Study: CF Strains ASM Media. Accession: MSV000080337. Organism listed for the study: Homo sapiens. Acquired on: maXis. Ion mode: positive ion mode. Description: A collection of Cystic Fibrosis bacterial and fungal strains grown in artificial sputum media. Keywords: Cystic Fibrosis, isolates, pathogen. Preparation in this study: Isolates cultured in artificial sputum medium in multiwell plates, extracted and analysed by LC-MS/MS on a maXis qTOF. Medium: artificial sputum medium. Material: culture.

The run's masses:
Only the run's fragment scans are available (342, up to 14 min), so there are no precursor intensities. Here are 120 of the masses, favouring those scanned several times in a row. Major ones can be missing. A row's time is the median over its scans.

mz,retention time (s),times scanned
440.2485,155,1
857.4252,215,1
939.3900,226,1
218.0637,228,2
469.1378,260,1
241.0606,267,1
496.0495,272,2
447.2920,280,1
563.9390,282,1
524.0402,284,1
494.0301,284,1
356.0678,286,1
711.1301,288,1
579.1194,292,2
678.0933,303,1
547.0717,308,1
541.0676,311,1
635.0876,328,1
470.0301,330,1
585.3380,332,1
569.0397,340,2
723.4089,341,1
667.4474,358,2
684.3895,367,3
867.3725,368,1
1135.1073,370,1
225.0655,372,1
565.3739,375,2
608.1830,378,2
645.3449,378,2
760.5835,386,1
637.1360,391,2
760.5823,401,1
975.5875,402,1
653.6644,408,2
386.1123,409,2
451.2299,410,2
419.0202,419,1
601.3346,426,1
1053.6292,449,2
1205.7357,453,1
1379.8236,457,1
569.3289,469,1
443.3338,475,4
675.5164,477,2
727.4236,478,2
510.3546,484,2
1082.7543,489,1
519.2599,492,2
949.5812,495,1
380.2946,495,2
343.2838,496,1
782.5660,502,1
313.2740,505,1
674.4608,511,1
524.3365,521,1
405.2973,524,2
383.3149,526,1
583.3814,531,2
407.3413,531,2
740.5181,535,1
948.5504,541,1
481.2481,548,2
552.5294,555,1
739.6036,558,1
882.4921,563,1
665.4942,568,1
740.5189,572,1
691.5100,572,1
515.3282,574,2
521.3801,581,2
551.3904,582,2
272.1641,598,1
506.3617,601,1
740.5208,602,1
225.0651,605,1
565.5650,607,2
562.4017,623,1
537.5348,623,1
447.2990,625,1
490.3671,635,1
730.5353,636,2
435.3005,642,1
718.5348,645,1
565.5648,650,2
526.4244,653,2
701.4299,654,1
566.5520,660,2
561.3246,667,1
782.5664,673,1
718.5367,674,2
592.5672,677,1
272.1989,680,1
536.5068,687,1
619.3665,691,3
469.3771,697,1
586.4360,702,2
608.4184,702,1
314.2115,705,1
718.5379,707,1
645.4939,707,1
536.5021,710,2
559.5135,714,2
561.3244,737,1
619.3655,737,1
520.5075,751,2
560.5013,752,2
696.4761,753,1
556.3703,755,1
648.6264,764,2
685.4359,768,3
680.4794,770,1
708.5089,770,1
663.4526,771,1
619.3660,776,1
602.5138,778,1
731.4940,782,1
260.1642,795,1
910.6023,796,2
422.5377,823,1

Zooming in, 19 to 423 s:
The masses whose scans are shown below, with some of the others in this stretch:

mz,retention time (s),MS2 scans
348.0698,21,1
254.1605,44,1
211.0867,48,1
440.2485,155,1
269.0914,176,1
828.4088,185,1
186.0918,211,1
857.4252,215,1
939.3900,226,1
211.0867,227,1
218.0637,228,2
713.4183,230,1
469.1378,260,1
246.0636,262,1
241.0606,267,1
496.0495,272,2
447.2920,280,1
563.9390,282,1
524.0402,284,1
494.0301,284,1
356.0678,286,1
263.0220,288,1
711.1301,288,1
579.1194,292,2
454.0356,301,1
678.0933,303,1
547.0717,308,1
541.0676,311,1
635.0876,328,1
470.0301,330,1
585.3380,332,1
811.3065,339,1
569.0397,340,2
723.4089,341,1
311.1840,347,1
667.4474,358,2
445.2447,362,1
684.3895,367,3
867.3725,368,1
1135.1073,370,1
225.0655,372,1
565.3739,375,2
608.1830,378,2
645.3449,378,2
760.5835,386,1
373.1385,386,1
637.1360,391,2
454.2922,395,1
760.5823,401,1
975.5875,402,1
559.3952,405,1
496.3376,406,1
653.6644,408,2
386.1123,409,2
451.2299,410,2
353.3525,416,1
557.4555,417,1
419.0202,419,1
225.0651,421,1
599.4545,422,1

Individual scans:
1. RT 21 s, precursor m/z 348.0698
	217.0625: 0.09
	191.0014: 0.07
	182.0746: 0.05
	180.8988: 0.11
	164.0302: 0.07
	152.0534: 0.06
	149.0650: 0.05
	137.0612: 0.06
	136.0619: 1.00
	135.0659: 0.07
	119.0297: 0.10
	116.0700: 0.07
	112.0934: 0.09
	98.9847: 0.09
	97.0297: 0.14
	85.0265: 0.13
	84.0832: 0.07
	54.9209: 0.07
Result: Assigned product ions: 136.0619 C5H6N5+, 97.0297 C5H5O2+. Ion C10H15N5O7P+, likely [M+H]+ of C10H14N5O7P; structure open. (p = 0.99).
Chance of each structure for C10H14N5O7P [M+H]+:
  2'-Adenylic acid, Nc1ncnc2c1ncn2C1OC(CO)C(O)C1OP(=O)(O)O, p=49%
  3'-AMP, Nc1ncnc2c1ncn2C1OC(CO)C(OP(=O)(O)O)C1O, p=15%
  adenosine 5'-monophosphate, Nc1ncnc2c1ncn2C1OC(COP(=O)(O)O)C(O)C1O, p=7%
  Nc1ncnc2c1ncn2C1OC(CO)C2OP(O)(O)(O)OC21, p=3%
  not listed, p=26%

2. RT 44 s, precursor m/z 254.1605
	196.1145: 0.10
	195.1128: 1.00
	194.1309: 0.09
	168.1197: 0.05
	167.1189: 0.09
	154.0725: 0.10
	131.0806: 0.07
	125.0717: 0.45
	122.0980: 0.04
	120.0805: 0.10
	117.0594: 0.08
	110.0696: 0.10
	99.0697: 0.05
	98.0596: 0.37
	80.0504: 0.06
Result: Assigned ions: 195.1128 C10H15N2O2+, 125.0717 C6H9N2O+, 98.0596 C5H8NO+. [M+H]+ of C11H19N5O2; a weak lead is Verpacamide A, NC(N)=NCCCC1NC(=O)C2CCCN2C1=O or something close to it. (p = 0.66)

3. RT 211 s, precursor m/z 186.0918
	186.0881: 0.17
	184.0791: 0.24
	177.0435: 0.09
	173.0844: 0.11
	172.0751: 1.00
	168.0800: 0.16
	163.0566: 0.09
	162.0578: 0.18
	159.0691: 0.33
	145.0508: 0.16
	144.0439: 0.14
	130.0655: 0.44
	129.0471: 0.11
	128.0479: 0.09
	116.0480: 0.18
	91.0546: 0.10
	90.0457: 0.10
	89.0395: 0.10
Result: Neutral losses: H2O to 168.0800, C3H6 to 144.0439. Assigned ions: 172.0751 C11H10NO+, 168.0800 C12H10N+, 130.0655 C9H8N+. Ion C12H12NO+, likely [M+H]+ of C12H11NO; structure open. (p = 0.83).
Chance of each structure for C12H11NO [M+H]+:
  2-[(E)-prop-1-enyl]-1H-quinolin-4-one, CC=Cc1cc(=O)c2ccccc2[nH]1, p=42%
  2-cyclopropyl-1H-quinolin-4-one, O=c1cc(C2CC2)[nH]c2ccccc12, p=31%
  not listed, p=27%

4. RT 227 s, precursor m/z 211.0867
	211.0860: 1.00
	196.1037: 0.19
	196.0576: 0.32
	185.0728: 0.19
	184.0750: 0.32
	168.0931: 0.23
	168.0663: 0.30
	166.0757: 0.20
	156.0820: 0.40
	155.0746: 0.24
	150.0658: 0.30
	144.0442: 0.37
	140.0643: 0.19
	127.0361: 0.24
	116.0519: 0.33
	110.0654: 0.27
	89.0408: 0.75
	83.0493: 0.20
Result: Neutral losses: HCN to 184.0750. Fragments with one fitting formula: 156.0820 C11H10N+. No formula scored well. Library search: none.

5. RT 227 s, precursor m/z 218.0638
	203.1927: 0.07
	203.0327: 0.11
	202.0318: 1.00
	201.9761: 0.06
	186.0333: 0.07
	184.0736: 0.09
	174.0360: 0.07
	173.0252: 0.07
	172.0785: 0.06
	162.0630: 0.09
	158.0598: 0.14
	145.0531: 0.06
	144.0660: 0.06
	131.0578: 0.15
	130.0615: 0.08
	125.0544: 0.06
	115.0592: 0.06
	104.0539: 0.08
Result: Assigned product ions: 202.0318 C11H8NOS+, 174.0360 C10H8NS+, 158.0598 C10H8NO+. Ion C12H12NOS+, likely [M+H]+ of C12H11NOS; structure open. (p = 0.78)

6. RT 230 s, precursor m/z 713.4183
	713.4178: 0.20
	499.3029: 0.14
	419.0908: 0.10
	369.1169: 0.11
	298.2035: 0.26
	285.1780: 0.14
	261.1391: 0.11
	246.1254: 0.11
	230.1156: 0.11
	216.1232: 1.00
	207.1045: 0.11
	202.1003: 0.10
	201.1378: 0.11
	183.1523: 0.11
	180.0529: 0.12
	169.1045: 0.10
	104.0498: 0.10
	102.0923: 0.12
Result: Fragments with one fitting formula: 104.0498 C7H6N+, 102.0923 C5H12NO+. No formula scored well. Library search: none.

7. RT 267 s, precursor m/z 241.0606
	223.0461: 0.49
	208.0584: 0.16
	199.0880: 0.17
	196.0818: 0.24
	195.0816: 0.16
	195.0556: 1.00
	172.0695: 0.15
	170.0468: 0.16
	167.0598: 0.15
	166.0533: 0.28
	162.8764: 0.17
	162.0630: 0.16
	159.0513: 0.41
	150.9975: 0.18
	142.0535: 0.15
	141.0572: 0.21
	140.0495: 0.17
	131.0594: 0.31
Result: Neutral losses: CH2O2 to 195.0556, C2H2O3 to 167.0598. Fragment formulas: 195.0556 C12H7N2O+, 167.0598 C11H7N2+, 140.0495 C10H6N+. Ion C13H9N2O3+, likely [M+H]+ of C13H8N2O3; structure open.

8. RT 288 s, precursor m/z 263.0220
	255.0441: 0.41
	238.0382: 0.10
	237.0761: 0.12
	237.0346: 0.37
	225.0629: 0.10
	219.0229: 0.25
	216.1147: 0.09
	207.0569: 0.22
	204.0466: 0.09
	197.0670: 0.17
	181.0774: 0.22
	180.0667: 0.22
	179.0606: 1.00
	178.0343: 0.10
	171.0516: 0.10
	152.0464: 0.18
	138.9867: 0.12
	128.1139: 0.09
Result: Best ion formula, uncertain: C13H8KN2O2+. This ion alone may not settle the call. Some main peaks are unassigned, so the spectrum may be mixed.

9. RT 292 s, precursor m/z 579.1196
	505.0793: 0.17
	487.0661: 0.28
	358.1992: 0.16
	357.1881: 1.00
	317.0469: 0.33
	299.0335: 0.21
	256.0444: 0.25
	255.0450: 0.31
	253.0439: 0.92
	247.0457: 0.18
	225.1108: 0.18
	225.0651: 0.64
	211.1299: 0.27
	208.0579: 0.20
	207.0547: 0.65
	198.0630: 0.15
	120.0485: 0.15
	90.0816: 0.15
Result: Best ion formula, uncertain: C27H23N4O9S+. A better scan would help confirm this. (p = 0.73)

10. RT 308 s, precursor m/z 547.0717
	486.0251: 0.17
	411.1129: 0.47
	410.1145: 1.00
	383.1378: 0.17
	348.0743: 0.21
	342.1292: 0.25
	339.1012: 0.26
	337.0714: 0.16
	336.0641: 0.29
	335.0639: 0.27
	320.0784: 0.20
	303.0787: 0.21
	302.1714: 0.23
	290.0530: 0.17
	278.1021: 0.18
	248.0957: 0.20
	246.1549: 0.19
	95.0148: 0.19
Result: No formula scored well. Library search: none.

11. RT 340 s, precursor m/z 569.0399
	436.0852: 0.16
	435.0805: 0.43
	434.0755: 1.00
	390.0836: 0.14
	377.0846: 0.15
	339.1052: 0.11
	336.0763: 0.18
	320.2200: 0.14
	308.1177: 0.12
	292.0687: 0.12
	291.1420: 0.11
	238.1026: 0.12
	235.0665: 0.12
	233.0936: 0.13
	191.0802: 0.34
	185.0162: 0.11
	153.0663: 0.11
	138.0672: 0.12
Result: No formula scored well. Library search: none.

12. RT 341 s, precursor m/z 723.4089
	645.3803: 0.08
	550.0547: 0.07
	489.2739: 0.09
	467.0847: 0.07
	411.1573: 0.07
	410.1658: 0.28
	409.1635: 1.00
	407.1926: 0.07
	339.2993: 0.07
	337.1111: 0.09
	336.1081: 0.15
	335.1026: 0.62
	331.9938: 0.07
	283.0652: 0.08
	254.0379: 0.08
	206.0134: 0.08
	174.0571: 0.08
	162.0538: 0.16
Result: Best ion formula, uncertain: C40H60NaO10+. (p = 0.54)

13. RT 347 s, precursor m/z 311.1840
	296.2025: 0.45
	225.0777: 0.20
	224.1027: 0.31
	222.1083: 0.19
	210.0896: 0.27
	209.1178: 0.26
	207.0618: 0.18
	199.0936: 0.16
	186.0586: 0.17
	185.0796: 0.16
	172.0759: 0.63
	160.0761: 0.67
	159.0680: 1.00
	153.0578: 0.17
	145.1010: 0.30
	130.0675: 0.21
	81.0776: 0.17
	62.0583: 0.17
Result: Best ion formula, uncertain: C17H27O5+. A better scan would help confirm this. Some main peaks are unassigned, so the spectrum may be mixed.

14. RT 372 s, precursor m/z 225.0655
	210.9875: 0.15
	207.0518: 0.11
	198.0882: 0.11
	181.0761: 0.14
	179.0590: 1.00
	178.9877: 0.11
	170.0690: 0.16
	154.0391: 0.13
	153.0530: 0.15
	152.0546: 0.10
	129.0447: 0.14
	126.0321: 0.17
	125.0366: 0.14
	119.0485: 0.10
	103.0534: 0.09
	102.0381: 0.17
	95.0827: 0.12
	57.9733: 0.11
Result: Neutral losses: CO2 to 181.0761, CH2O2 to 179.0590. Peaks explained: 181.0761 C12H9N2+, 179.0590 C12H7N2+. Ion C13H9N2O2+, likely [M+H]+ of C13H8N2O2; structure open. Some main peaks are unassigned, so the spectrum may be mixed.

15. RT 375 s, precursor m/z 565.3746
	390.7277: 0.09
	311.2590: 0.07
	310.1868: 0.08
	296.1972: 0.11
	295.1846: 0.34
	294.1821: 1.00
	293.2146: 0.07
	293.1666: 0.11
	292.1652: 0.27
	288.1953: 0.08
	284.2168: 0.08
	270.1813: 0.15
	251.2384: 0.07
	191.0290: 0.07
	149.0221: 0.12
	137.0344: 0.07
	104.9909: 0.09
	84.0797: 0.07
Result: Best ion formula, uncertain: C36H50N2NaO2+. This ion alone may not settle the call. (p = 0.81)

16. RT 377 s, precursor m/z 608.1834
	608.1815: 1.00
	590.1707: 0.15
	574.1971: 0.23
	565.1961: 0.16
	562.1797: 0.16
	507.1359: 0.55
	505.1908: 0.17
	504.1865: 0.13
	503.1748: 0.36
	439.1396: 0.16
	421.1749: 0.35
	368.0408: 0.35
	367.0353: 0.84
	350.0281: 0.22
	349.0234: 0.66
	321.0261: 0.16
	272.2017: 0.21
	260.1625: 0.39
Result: Neutral losses: H2O to 590.1707, H2S to 574.1971, CH2O2 to 562.1797. No formula scored well. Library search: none.

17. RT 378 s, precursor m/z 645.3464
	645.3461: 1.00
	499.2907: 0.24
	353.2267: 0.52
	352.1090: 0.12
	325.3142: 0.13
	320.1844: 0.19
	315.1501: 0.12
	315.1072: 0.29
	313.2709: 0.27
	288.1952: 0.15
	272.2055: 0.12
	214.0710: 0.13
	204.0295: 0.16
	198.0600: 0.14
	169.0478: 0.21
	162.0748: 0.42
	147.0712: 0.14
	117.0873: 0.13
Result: Neutral losses: C6H10O4 to 499.2907. Ion formula C30H54NaO13+; adduct and structure open. A better scan would help confirm this.

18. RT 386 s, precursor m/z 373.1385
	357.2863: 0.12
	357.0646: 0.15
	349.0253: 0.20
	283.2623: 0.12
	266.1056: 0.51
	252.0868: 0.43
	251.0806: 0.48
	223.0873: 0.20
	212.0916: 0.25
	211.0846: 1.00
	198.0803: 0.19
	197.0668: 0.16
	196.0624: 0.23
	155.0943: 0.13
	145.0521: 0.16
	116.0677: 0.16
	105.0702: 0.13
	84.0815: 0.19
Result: Neutral losses: C6H10O5 to 211.0846. Fragments with one fitting formula: 105.0702 C8H9+, 84.0815 C5H10N+. Possible markers: 84.0815 (lysine or pipecolate immonium). Ranked ion formulas (unconfirmed): C19H21N2O6+ 0.25. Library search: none.

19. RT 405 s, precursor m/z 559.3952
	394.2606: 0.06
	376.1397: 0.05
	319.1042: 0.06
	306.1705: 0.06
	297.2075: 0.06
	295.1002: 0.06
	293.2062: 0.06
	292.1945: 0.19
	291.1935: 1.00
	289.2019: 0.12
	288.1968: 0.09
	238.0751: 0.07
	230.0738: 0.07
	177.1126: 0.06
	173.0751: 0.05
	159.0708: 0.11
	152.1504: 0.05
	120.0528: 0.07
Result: Best ion formula, uncertain: C32H56NaO6+. A better scan would help confirm this. (p = 0.72)

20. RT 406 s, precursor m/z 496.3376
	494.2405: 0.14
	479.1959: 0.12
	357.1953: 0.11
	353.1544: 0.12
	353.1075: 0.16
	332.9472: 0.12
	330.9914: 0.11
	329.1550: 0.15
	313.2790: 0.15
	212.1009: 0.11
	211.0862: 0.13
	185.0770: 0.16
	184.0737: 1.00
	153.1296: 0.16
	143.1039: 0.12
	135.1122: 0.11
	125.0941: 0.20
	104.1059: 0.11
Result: Assigned ions: 184.0737 C5H15NO4P+, 104.1059 C5H14NO+. Lipid: LPC 16:0 (C24H50NO7P, [M+H]+).

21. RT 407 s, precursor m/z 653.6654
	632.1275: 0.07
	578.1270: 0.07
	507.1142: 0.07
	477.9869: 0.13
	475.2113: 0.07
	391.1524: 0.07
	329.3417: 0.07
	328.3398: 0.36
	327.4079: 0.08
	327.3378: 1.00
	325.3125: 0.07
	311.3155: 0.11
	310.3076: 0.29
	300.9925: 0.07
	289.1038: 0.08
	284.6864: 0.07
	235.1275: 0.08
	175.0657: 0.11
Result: Best ion formula, uncertain: C40H85N4O2+. A better scan would help confirm this. (p = 0.81)

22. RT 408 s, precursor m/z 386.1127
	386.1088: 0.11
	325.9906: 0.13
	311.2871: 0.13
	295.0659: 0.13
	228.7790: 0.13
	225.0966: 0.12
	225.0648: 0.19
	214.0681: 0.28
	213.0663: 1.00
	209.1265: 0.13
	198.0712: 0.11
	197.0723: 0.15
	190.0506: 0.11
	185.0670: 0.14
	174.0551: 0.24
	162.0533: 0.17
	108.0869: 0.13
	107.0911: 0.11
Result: No formula scored well. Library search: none.

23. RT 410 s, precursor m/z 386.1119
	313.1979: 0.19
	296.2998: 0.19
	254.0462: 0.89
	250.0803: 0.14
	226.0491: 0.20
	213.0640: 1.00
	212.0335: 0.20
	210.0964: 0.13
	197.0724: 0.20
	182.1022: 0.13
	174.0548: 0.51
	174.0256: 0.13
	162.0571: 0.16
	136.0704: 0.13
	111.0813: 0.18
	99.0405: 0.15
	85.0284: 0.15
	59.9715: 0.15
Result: Fragments with one fitting formula: 111.0813 C7H11O+, 85.0284 C4H5O2+. No formula scored well. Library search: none.

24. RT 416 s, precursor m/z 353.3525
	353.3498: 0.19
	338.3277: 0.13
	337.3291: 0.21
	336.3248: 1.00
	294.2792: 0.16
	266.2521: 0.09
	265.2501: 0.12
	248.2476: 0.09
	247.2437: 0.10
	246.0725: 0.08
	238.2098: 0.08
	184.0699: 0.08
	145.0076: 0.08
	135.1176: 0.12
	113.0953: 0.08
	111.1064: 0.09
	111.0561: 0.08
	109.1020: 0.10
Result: Neutral losses: NH3 to 336.3248, C3H9N to 294.2792. Fragments: 336.3248 C22H42NO+, 294.2792 C19H36NO+, 135.1176 C10H15+, 109.1020 C8H13+. Ion C22H45N2O+, likely [M+H]+ of C22H44N2O; structure open. (p = 0.86)

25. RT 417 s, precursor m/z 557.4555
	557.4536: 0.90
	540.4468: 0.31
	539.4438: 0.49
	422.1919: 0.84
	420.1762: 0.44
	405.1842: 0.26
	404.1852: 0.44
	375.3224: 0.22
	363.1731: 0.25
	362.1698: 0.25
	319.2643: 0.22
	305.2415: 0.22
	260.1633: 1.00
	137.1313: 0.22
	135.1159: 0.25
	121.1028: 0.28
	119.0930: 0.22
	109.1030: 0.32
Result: Neutral losses: H2O to 539.4438. No formula scored well. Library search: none.

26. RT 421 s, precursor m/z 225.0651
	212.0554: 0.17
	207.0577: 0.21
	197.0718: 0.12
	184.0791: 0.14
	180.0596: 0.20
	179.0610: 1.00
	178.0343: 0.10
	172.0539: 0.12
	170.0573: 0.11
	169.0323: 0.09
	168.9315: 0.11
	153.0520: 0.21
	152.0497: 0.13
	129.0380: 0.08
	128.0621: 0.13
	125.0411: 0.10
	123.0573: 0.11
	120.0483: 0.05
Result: Assigned ions: 179.0610 C12H7N2+, 152.0497 C11H6N+. [M+H]+ of C13H8N2O2; best candidate, uncertain: phenazine-1-carboxylic acid, O=C(O)c1cccc2nc3ccccc3nc12. (p = 0.54).
Chance of each structure for C13H8N2O2 [M+H]+:
  phenazine-1-carboxylic acid, O=C(O)c1cccc2nc3ccccc3nc12, p=54%
  not listed, p=46%

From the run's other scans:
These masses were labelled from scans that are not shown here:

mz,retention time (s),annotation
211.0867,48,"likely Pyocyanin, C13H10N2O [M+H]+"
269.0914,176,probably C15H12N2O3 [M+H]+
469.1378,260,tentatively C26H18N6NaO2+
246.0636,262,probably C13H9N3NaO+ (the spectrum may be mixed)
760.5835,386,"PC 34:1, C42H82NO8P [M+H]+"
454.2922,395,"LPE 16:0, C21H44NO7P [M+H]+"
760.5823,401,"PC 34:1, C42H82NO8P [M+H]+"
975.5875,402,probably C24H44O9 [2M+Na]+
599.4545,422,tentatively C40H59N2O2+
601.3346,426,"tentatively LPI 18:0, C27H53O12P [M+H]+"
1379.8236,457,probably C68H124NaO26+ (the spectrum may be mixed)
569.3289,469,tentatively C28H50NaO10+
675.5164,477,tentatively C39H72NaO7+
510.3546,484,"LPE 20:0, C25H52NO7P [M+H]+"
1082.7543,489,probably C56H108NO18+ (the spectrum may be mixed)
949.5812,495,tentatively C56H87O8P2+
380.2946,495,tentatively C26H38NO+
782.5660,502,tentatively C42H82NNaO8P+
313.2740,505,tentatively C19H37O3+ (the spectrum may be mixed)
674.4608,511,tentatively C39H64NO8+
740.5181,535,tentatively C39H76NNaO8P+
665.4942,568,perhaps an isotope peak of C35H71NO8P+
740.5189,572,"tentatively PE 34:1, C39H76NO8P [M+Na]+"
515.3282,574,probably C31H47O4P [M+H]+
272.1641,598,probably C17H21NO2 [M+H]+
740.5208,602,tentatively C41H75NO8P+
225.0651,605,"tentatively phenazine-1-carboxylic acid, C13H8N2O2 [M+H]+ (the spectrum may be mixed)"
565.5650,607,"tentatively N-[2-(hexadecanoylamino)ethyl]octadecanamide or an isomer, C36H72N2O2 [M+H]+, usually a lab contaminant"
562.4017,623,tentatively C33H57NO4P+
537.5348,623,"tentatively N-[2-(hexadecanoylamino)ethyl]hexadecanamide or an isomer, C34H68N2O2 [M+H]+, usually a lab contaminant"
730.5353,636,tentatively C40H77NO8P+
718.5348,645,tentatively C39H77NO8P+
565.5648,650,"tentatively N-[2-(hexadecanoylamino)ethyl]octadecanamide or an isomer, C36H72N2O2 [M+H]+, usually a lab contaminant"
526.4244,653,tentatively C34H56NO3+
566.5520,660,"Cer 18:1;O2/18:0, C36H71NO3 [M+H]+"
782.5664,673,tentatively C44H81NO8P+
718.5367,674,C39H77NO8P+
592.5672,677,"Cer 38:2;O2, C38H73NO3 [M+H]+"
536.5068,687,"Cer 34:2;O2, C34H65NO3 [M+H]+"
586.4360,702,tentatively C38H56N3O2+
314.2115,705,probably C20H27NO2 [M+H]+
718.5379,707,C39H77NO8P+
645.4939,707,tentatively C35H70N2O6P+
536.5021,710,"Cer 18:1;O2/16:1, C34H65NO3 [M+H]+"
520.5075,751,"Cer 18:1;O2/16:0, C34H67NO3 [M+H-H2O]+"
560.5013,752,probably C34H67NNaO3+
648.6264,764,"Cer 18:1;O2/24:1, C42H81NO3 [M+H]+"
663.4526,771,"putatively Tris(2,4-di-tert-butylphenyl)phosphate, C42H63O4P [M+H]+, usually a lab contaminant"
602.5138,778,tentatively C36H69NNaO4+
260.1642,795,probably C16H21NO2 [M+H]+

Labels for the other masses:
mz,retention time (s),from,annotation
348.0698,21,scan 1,probably C10H14N5O7P [M+H]+
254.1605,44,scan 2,"tentatively Verpacamide A or an isomer, C11H19N5O2 [M+H]+"
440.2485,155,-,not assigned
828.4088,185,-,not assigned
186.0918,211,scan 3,probably C12H11NO [M+H]+
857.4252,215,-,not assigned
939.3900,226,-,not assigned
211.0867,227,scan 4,not assigned
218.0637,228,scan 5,probably C12H11NOS [M+H]+
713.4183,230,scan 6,not assigned
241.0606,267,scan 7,probably C13H8N2O3 [M+H]+
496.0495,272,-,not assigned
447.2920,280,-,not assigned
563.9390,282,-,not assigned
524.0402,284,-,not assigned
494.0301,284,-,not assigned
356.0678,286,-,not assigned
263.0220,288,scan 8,tentatively C13H8KN2O2+ (the spectrum may be mixed)
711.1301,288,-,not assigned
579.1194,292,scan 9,tentatively C27H23N4O9S+
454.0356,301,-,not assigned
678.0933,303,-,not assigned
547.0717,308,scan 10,not assigned
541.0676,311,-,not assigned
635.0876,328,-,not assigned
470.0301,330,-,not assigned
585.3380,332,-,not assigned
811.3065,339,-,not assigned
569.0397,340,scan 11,not assigned
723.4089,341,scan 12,tentatively C40H60NaO10+
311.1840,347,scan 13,tentatively C17H27O5+ (the spectrum may be mixed)
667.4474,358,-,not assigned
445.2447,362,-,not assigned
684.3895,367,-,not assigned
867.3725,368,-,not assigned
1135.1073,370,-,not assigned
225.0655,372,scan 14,probably C13H8N2O2 [M+H]+ (the spectrum may be mixed)
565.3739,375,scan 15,tentatively C36H50N2NaO2+
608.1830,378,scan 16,not assigned
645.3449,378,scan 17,probably C30H54NaO13+
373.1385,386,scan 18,not assigned
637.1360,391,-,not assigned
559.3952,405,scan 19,tentatively C32H56NaO6+
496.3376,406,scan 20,"LPC 16:0, C24H50NO7P [M+H]+"
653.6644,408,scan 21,tentatively C40H85N4O2+
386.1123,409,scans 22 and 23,not assigned
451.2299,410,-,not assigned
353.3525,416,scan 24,probably C22H44N2O [M+H]+
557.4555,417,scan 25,not assigned
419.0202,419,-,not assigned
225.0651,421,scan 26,"tentatively phenazine-1-carboxylic acid, C13H8N2O2 [M+H]+"
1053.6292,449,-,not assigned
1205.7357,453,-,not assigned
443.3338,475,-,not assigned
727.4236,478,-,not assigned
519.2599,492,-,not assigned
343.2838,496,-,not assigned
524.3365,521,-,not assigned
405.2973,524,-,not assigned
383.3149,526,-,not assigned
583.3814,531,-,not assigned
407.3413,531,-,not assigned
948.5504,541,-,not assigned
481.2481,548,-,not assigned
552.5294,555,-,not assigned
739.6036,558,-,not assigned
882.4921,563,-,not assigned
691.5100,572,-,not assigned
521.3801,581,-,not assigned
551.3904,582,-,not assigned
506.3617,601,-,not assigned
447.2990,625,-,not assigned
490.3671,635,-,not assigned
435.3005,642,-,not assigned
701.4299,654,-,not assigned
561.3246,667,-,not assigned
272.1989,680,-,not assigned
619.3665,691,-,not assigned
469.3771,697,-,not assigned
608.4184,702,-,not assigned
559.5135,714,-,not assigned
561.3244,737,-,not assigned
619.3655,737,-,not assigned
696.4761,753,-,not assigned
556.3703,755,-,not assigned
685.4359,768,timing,"probably [M+Na]+ of the molecule that gives 663.4526 (putatively Tris(2,4-di-tert-butylphenyl)phosphate), usually a lab contaminant"
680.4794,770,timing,"probably [M+NH4]+ of the molecule that gives 663.4526 (putatively Tris(2,4-di-tert-butylphenyl)phosphate), usually a lab contaminant"
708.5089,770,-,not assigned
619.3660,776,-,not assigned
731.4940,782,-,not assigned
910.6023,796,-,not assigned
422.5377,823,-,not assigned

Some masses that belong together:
- At 771 s, 3 masses probably come from one molecule, putatively Tris(2,4-di-tert-butylphenyl)phosphate (C42H63O4P), usually a lab contaminant: 663.4526 [M+H]+, 685.4359 [M+Na]+ and 680.4794 [M+NH4]+.